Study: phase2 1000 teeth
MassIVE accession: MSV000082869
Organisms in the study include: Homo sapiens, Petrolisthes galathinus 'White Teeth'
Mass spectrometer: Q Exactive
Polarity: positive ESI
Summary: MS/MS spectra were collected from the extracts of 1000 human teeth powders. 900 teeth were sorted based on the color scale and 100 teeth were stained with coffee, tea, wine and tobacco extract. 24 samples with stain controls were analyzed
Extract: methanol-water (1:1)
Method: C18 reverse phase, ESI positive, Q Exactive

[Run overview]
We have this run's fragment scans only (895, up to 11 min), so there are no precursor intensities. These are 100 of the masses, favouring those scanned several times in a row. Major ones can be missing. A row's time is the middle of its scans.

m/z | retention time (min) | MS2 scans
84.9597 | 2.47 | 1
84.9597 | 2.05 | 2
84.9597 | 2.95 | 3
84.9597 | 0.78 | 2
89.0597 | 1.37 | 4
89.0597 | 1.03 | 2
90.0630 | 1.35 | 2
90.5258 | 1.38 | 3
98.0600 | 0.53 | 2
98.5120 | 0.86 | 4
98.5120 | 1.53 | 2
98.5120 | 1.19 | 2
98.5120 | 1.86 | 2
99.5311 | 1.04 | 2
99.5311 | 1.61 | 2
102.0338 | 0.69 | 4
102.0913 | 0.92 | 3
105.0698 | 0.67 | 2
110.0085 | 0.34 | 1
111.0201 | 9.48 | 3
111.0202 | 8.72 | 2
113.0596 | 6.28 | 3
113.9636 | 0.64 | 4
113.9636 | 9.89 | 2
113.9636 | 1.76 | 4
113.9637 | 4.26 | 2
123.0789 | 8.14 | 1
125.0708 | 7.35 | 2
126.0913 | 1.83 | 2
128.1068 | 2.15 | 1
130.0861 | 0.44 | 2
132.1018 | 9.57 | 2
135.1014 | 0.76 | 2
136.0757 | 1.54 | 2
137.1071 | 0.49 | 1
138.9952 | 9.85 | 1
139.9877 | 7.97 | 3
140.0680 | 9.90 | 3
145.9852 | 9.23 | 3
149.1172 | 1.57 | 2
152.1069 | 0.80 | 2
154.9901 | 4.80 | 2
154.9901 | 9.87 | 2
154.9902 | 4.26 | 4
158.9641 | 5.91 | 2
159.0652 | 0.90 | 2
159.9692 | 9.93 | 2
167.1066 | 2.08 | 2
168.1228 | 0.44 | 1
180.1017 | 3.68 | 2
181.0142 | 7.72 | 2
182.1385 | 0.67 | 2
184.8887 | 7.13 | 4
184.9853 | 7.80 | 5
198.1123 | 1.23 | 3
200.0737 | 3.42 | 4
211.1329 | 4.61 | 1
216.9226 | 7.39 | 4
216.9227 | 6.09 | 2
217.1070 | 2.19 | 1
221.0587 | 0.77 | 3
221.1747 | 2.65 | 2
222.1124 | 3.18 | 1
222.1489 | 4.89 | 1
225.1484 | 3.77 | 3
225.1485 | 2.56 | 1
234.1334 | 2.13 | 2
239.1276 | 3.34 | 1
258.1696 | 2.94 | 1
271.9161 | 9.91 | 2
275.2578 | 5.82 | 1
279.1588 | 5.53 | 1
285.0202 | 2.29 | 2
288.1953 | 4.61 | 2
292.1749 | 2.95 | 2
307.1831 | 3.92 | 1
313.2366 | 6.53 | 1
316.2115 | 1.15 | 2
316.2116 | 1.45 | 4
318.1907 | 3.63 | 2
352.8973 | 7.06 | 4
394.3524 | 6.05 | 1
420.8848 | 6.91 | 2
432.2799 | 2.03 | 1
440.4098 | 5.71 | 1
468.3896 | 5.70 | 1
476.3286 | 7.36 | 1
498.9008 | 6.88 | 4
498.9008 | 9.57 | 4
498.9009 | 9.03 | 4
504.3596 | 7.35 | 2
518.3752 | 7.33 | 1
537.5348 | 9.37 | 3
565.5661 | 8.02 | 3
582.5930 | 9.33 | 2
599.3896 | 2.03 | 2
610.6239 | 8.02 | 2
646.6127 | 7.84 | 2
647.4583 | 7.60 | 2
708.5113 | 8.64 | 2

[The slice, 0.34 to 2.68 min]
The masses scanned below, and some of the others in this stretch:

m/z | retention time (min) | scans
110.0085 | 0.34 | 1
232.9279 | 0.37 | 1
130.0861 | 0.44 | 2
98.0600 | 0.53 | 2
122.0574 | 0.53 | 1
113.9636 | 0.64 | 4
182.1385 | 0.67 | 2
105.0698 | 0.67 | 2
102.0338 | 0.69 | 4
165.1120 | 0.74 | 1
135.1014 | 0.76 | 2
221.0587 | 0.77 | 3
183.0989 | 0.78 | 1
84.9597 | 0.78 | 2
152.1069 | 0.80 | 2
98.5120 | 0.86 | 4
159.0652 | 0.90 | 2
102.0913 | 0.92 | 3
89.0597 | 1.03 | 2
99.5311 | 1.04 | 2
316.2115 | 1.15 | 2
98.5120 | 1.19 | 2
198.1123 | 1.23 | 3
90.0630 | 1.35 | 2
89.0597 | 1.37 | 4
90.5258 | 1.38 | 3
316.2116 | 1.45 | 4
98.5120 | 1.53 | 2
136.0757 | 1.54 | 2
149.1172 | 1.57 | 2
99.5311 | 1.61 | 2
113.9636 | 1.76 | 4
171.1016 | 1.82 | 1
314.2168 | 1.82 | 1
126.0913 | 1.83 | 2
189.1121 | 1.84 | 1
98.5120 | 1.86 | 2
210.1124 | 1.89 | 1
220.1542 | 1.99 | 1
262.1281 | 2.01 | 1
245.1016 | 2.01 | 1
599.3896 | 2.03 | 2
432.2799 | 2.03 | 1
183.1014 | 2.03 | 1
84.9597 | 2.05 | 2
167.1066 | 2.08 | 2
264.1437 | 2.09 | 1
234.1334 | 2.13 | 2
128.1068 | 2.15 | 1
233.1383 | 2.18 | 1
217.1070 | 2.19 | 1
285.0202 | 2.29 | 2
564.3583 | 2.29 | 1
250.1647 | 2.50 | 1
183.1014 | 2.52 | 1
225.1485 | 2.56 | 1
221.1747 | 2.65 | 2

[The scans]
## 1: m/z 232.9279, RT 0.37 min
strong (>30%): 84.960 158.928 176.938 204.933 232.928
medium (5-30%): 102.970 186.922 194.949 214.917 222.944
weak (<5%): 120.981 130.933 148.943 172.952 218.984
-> Reads as inorganic or metal-containing ion.

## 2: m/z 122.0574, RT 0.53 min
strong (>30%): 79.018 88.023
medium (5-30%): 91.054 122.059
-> Best ion formula, uncertain: C5H9NNaO+. Another ion of the same compound would help confirm this. Some main peaks are unassigned, so the spectrum may be mixed.

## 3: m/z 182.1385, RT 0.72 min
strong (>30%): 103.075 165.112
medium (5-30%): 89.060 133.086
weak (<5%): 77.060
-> [M+NH4]+ of C7H16O4, probably Triethylene glycol monomethyl ether, COCCOCCOCCO. Class: Organooxygen compounds.
Annotated peaks:
  m/z 89.060 C4H9O2+
  m/z 103.075 C5H11O2+
  m/z 133.086 C6H13O3+
  m/z 165.112 C7H17O4+
Candidates for C7H16O4 [M+NH4]+, with the chance of each:
  Triethylene glycol monomethyl ether, COCCOCCOCCO, p=0.80
  none of these, p=0.20

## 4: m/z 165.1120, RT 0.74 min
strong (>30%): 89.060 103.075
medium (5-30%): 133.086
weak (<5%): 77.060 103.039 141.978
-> Comes out with scan 3, and the two masses fit one molecule, C7H16O4, as [M+NH4]+ there and [M+H]+ here. That would make the ion C7H17O4+.
Annotated peaks:
  m/z 89.060 C4H9O2+
  m/z 103.075 C5H11O2+
  m/z 133.086 C6H13O3+

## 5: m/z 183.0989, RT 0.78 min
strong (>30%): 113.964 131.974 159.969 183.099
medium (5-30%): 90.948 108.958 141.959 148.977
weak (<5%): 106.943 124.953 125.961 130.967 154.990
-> Reads as inorganic or metal-containing ion.

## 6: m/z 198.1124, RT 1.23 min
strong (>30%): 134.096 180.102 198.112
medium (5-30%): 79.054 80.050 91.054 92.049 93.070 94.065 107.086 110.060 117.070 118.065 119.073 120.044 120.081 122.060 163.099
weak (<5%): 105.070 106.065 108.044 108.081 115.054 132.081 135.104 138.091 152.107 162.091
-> Likely formula C10H15NO3 ([M+H]+, ion C10H16NO3+).
Annotated peaks:
  m/z 79.054 C6H7+
  m/z 80.050 C5H6N+
  m/z 91.054 C7H7+
  m/z 92.049 C6H6N+
  m/z 93.070 C7H9+
  m/z 94.065 C6H8N+
  m/z 105.070 C8H9+
  m/z 106.065 C7H8N+
  m/z 107.086 C8H11+
  m/z 110.060 C6H8NO+
  m/z 117.070 C9H9+
  m/z 118.065 C8H8N+
  m/z 120.044 C7H6NO+
  m/z 120.081 C8H10N+
  m/z 122.060 C7H8NO+
  m/z 132.081 C9H10N+
  m/z 134.096 C9H12N+
  m/z 162.091 C10H12NO+
  m/z 180.102 C10H14NO2+
  m/z 198.112 C10H16NO3+ precursor

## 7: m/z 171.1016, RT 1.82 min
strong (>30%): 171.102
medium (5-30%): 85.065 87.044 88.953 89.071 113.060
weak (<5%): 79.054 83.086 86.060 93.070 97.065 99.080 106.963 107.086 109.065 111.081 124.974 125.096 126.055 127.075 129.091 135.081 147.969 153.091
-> The ion is C9H15O3+.
Annotated peaks:
  m/z 83.086 C6H11+
  m/z 85.065 C5H9O+
  m/z 87.044 C4H7O2+
  m/z 93.070 C7H9+
  m/z 97.065 C6H9O+
  m/z 99.080 C6H11O+
  m/z 107.086 C8H11+
  m/z 109.065 C7H9O+
  m/z 111.081 C7H11O+
  m/z 113.060 C6H9O2+
  m/z 125.096 C8H13O+
  m/z 127.075 C7H11O2+
  m/z 129.091 C7H13O2+
  m/z 135.081 C9H11O+
  m/z 153.091 C9H13O2+
  m/z 171.102 C9H15O3+ precursor

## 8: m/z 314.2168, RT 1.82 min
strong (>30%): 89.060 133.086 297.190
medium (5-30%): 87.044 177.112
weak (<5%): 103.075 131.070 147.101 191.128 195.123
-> Likely formula C13H28O7 ([M+NH4]+, ion C13H32NO7+). Class: Organooxygen compounds.
Annotated peaks:
  m/z 87.044 C4H7O2+
  m/z 89.060 C4H9O2+
  m/z 133.086 C6H13O3+
  m/z 147.101 C7H15O3+
  m/z 297.190 C13H29O7+

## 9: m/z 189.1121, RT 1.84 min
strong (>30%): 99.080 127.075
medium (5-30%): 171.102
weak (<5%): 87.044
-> Likely formula C9H16O4 ([M+H]+, ion C9H17O4+).
Annotated peaks:
  m/z 99.080 C6H11O+
  m/z 127.075 C7H11O2+
  m/z 171.102 C9H15O3+
Candidates for C9H16O4 [M+H]+, with the chance of each:
  methoxymethyl 6-oxoheptanoate, COCOC(=O)CCCCC(C)=O, p=0.14
  none of these, p=0.86

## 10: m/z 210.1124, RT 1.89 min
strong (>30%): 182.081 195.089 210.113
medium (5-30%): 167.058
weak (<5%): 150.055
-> Likely formula C11H15NO3 ([M+H]+, ion C11H16NO3+). Class: Benzene and substituted derivatives.
Annotated peaks:
  m/z 167.058 C8H9NO3+•
  m/z 182.081 C9H12NO3+
  m/z 195.089 C10H13NO3+•
  m/z 210.113 C11H16NO3+ precursor
Candidates for C11H15NO3 [M+H]+, with the chance of each:
  CCOC(=O)c1ccc(N(C)C)c(O)c1 (in silico), p=0.19
  none of these, p=0.81

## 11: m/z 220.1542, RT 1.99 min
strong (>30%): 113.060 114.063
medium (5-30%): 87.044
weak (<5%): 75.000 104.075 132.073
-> Best ion formula, uncertain: C10H22NO4+.

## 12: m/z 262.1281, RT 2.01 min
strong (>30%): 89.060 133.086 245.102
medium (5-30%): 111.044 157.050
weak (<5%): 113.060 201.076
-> The ion is C11H20NO6+.
Annotated peaks:
  m/z 89.060 C4H9O2+
  m/z 111.044 C6H7O2+
  m/z 133.086 C6H13O3+
  m/z 157.050 C7H9O4+
  m/z 245.102 C11H17O6+

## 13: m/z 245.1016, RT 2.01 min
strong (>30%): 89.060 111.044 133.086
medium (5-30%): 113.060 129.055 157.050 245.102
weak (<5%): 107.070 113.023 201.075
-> Best ion formula, uncertain: C11H17O6+.
Annotated peaks:
  m/z 89.060 C4H9O2+
  m/z 111.044 C6H7O2+
  m/z 113.060 C6H9O2+
  m/z 129.055 C6H9O3+
  m/z 133.086 C6H13O3+
  m/z 157.050 C7H9O4+
  m/z 245.102 C11H17O6+ precursor

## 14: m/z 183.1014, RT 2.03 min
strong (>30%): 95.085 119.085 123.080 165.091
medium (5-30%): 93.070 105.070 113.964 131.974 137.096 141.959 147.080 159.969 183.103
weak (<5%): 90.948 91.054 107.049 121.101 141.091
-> Likely formula C10H14O3 ([M+H]+, ion C10H15O3+).
Annotated peaks:
  m/z 93.070 C7H9+
  m/z 95.085 C7H11+
  m/z 105.070 C8H9+
  m/z 119.085 C9H11+
  m/z 123.080 C8H11O+
  m/z 137.096 C9H13O+
  m/z 147.080 C10H11O+
  m/z 165.091 C10H13O2+
  m/z 183.103 C10H15O3+ precursor

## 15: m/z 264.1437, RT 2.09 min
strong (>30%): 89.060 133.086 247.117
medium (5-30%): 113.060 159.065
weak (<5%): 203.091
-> The ion is C11H22NO6+.
Annotated peaks:
  m/z 89.060 C4H9O2+
  m/z 113.060 C6H9O2+
  m/z 133.086 C6H13O3+
  m/z 159.065 C7H11O4+
  m/z 247.117 C11H19O6+

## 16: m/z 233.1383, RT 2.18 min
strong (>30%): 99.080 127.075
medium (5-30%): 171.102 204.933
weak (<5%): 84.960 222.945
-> Likely formula C11H20O5 ([M+H]+, ion C11H21O5+).
Annotated peaks:
  m/z 99.080 C6H11O+
  m/z 127.075 C7H11O2+
  m/z 171.102 C9H15O3+
Candidates for C11H20O5 [M+H]+, with the chance of each:
  2-(2-hydroxyethoxy)ethyl 6-oxoheptanoate, CC(=O)CCCCC(=O)OCCOCCO, p=0.45
  none of these, p=0.55

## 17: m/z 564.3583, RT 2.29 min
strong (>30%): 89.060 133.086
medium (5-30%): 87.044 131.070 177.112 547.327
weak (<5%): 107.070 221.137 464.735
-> dodecaethylene glycol, C24H50O13, [M+NH4]+, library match (level 2). SMILES C(COCCOCCO)OCCOCCOCCOCCOCCOCCOCCOCCOCCO. Class: Organic oxygen compounds > Organooxygen compounds.
Annotated peaks:
  m/z 87.044 C4H7O2+
  m/z 89.060 C4H9O2+
  m/z 131.070 C6H11O3+
  m/z 133.086 C6H13O3+
  m/z 177.112 C8H17O4+

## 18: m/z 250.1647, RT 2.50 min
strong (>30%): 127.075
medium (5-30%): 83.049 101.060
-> The ion is C11H24NO5+.
Annotated peaks:
  m/z 83.049 C5H7O+
  m/z 101.060 C5H9O2+
  m/z 127.075 C7H11O2+

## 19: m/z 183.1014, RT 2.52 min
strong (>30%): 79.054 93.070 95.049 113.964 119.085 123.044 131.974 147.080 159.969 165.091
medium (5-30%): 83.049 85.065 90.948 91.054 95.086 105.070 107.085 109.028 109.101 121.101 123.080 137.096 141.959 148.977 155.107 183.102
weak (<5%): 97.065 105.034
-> The ion is C10H15O3+.
Annotated peaks:
  m/z 79.054 C6H7+
  m/z 83.049 C5H7O+
  m/z 85.065 C5H9O+
  m/z 91.054 C7H7+
  m/z 93.070 C7H9+
  m/z 95.049 C6H7O+
  m/z 95.086 C7H11+
  m/z 97.065 C6H9O+
  m/z 105.034 C7H5O+
  m/z 105.070 C8H9+
  m/z 107.085 C8H11+
  m/z 109.028 C6H5O2+
  m/z 109.101 C8H13+
  m/z 119.085 C9H11+
  m/z 121.101 C9H13+
  m/z 123.044 C7H7O2+
  m/z 123.080 C8H11O+
  m/z 137.096 C9H13O+
  m/z 147.080 C10H11O+
  m/z 155.107 C9H15O2+
  m/z 165.091 C10H13O2+
  m/z 183.102 C10H15O3+ precursor

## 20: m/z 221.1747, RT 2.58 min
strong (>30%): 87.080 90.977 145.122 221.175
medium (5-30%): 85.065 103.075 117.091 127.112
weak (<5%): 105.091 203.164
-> Likely formula C11H24O4 ([M+H]+, ion C11H25O4+). Class: Organooxygen compounds.
Annotated peaks:
  m/z 85.065 C5H9O+
  m/z 87.080 C5H11O+
  m/z 103.075 C5H11O2+
  m/z 117.091 C6H13O2+
  m/z 127.112 C8H15O+
  m/z 145.122 C8H17O2+
  m/z 203.164 C11H23O3+
  m/z 221.175 C11H25O4+ precursor

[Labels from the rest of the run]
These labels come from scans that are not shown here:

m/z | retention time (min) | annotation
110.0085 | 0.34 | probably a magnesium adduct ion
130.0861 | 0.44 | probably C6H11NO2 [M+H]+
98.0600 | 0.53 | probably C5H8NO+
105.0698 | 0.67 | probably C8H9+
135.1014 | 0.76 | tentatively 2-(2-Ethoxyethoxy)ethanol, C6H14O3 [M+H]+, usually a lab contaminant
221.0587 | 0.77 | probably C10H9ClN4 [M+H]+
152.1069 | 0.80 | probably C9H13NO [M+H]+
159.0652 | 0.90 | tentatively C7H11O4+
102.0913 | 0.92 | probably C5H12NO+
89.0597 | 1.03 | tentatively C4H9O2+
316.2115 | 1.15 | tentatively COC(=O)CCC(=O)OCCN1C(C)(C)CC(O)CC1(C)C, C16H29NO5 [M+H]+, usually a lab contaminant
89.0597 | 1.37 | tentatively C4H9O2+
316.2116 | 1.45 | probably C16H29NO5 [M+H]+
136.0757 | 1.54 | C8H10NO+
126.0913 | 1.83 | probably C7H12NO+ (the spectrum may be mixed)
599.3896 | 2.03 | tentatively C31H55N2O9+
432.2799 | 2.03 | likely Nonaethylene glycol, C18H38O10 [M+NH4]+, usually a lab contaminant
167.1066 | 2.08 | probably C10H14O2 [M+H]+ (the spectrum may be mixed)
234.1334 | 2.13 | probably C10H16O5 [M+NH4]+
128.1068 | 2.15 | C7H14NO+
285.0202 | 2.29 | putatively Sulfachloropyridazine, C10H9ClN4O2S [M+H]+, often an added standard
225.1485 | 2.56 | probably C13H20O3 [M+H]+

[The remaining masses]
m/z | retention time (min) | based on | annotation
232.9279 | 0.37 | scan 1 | probably an inorganic or metal-containing ion
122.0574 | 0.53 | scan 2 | tentatively C5H9NNaO+ (the spectrum may be mixed)
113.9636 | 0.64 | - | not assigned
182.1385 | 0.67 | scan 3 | likely Triethylene glycol monomethyl ether, C7H16O4 [M+NH4]+, usually a lab contaminant
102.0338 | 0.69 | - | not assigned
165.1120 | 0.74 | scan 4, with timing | probably [M+H]+ of the molecule that gives 182.1385 (likely Triethylene glycol monomethyl ether), usually a lab contaminant
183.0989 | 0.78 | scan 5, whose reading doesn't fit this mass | not assigned
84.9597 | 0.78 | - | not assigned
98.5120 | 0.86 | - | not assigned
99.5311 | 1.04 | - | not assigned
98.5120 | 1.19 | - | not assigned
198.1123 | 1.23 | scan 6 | probably C10H15NO3 [M+H]+
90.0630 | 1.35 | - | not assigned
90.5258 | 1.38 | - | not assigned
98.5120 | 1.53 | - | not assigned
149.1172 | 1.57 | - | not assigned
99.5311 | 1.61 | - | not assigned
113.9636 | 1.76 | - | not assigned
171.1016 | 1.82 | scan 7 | C9H15O3+
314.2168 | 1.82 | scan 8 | probably C13H28O7 [M+NH4]+
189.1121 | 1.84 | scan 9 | probably C9H16O4 [M+H]+
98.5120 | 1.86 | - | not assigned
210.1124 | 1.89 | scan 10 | probably C11H15NO3 [M+H]+
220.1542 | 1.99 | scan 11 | tentatively C10H22NO4+
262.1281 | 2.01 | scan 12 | C11H20NO6+
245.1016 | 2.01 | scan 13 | tentatively C11H17O6+
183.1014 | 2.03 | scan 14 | probably C10H14O3 [M+H]+
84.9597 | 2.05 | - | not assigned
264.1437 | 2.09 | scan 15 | C11H22NO6+
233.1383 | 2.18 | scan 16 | probably C11H20O5 [M+H]+
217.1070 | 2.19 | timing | probably [M+H]+ of the molecule that gives 234.1334 (C10H16O5)
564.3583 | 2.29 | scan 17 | putatively dodecaethylene glycol, C24H50O13 [M+NH4]+, usually a lab contaminant
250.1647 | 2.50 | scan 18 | C11H24NO5+
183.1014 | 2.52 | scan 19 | C10H15O3+
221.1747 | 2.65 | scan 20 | probably C11H24O4 [M+H]+

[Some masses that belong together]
- At 0.67 min, 2 masses probably come from one molecule, likely Triethylene glycol monomethyl ether (C7H16O4), usually a lab contaminant: 182.1385 [M+NH4]+ and 165.1120 [M+H]+.
- At 2.13 min, 2 masses probably come from one molecule, C10H16O5: 234.1334 [M+NH4]+ and 217.1070 [M+H]+.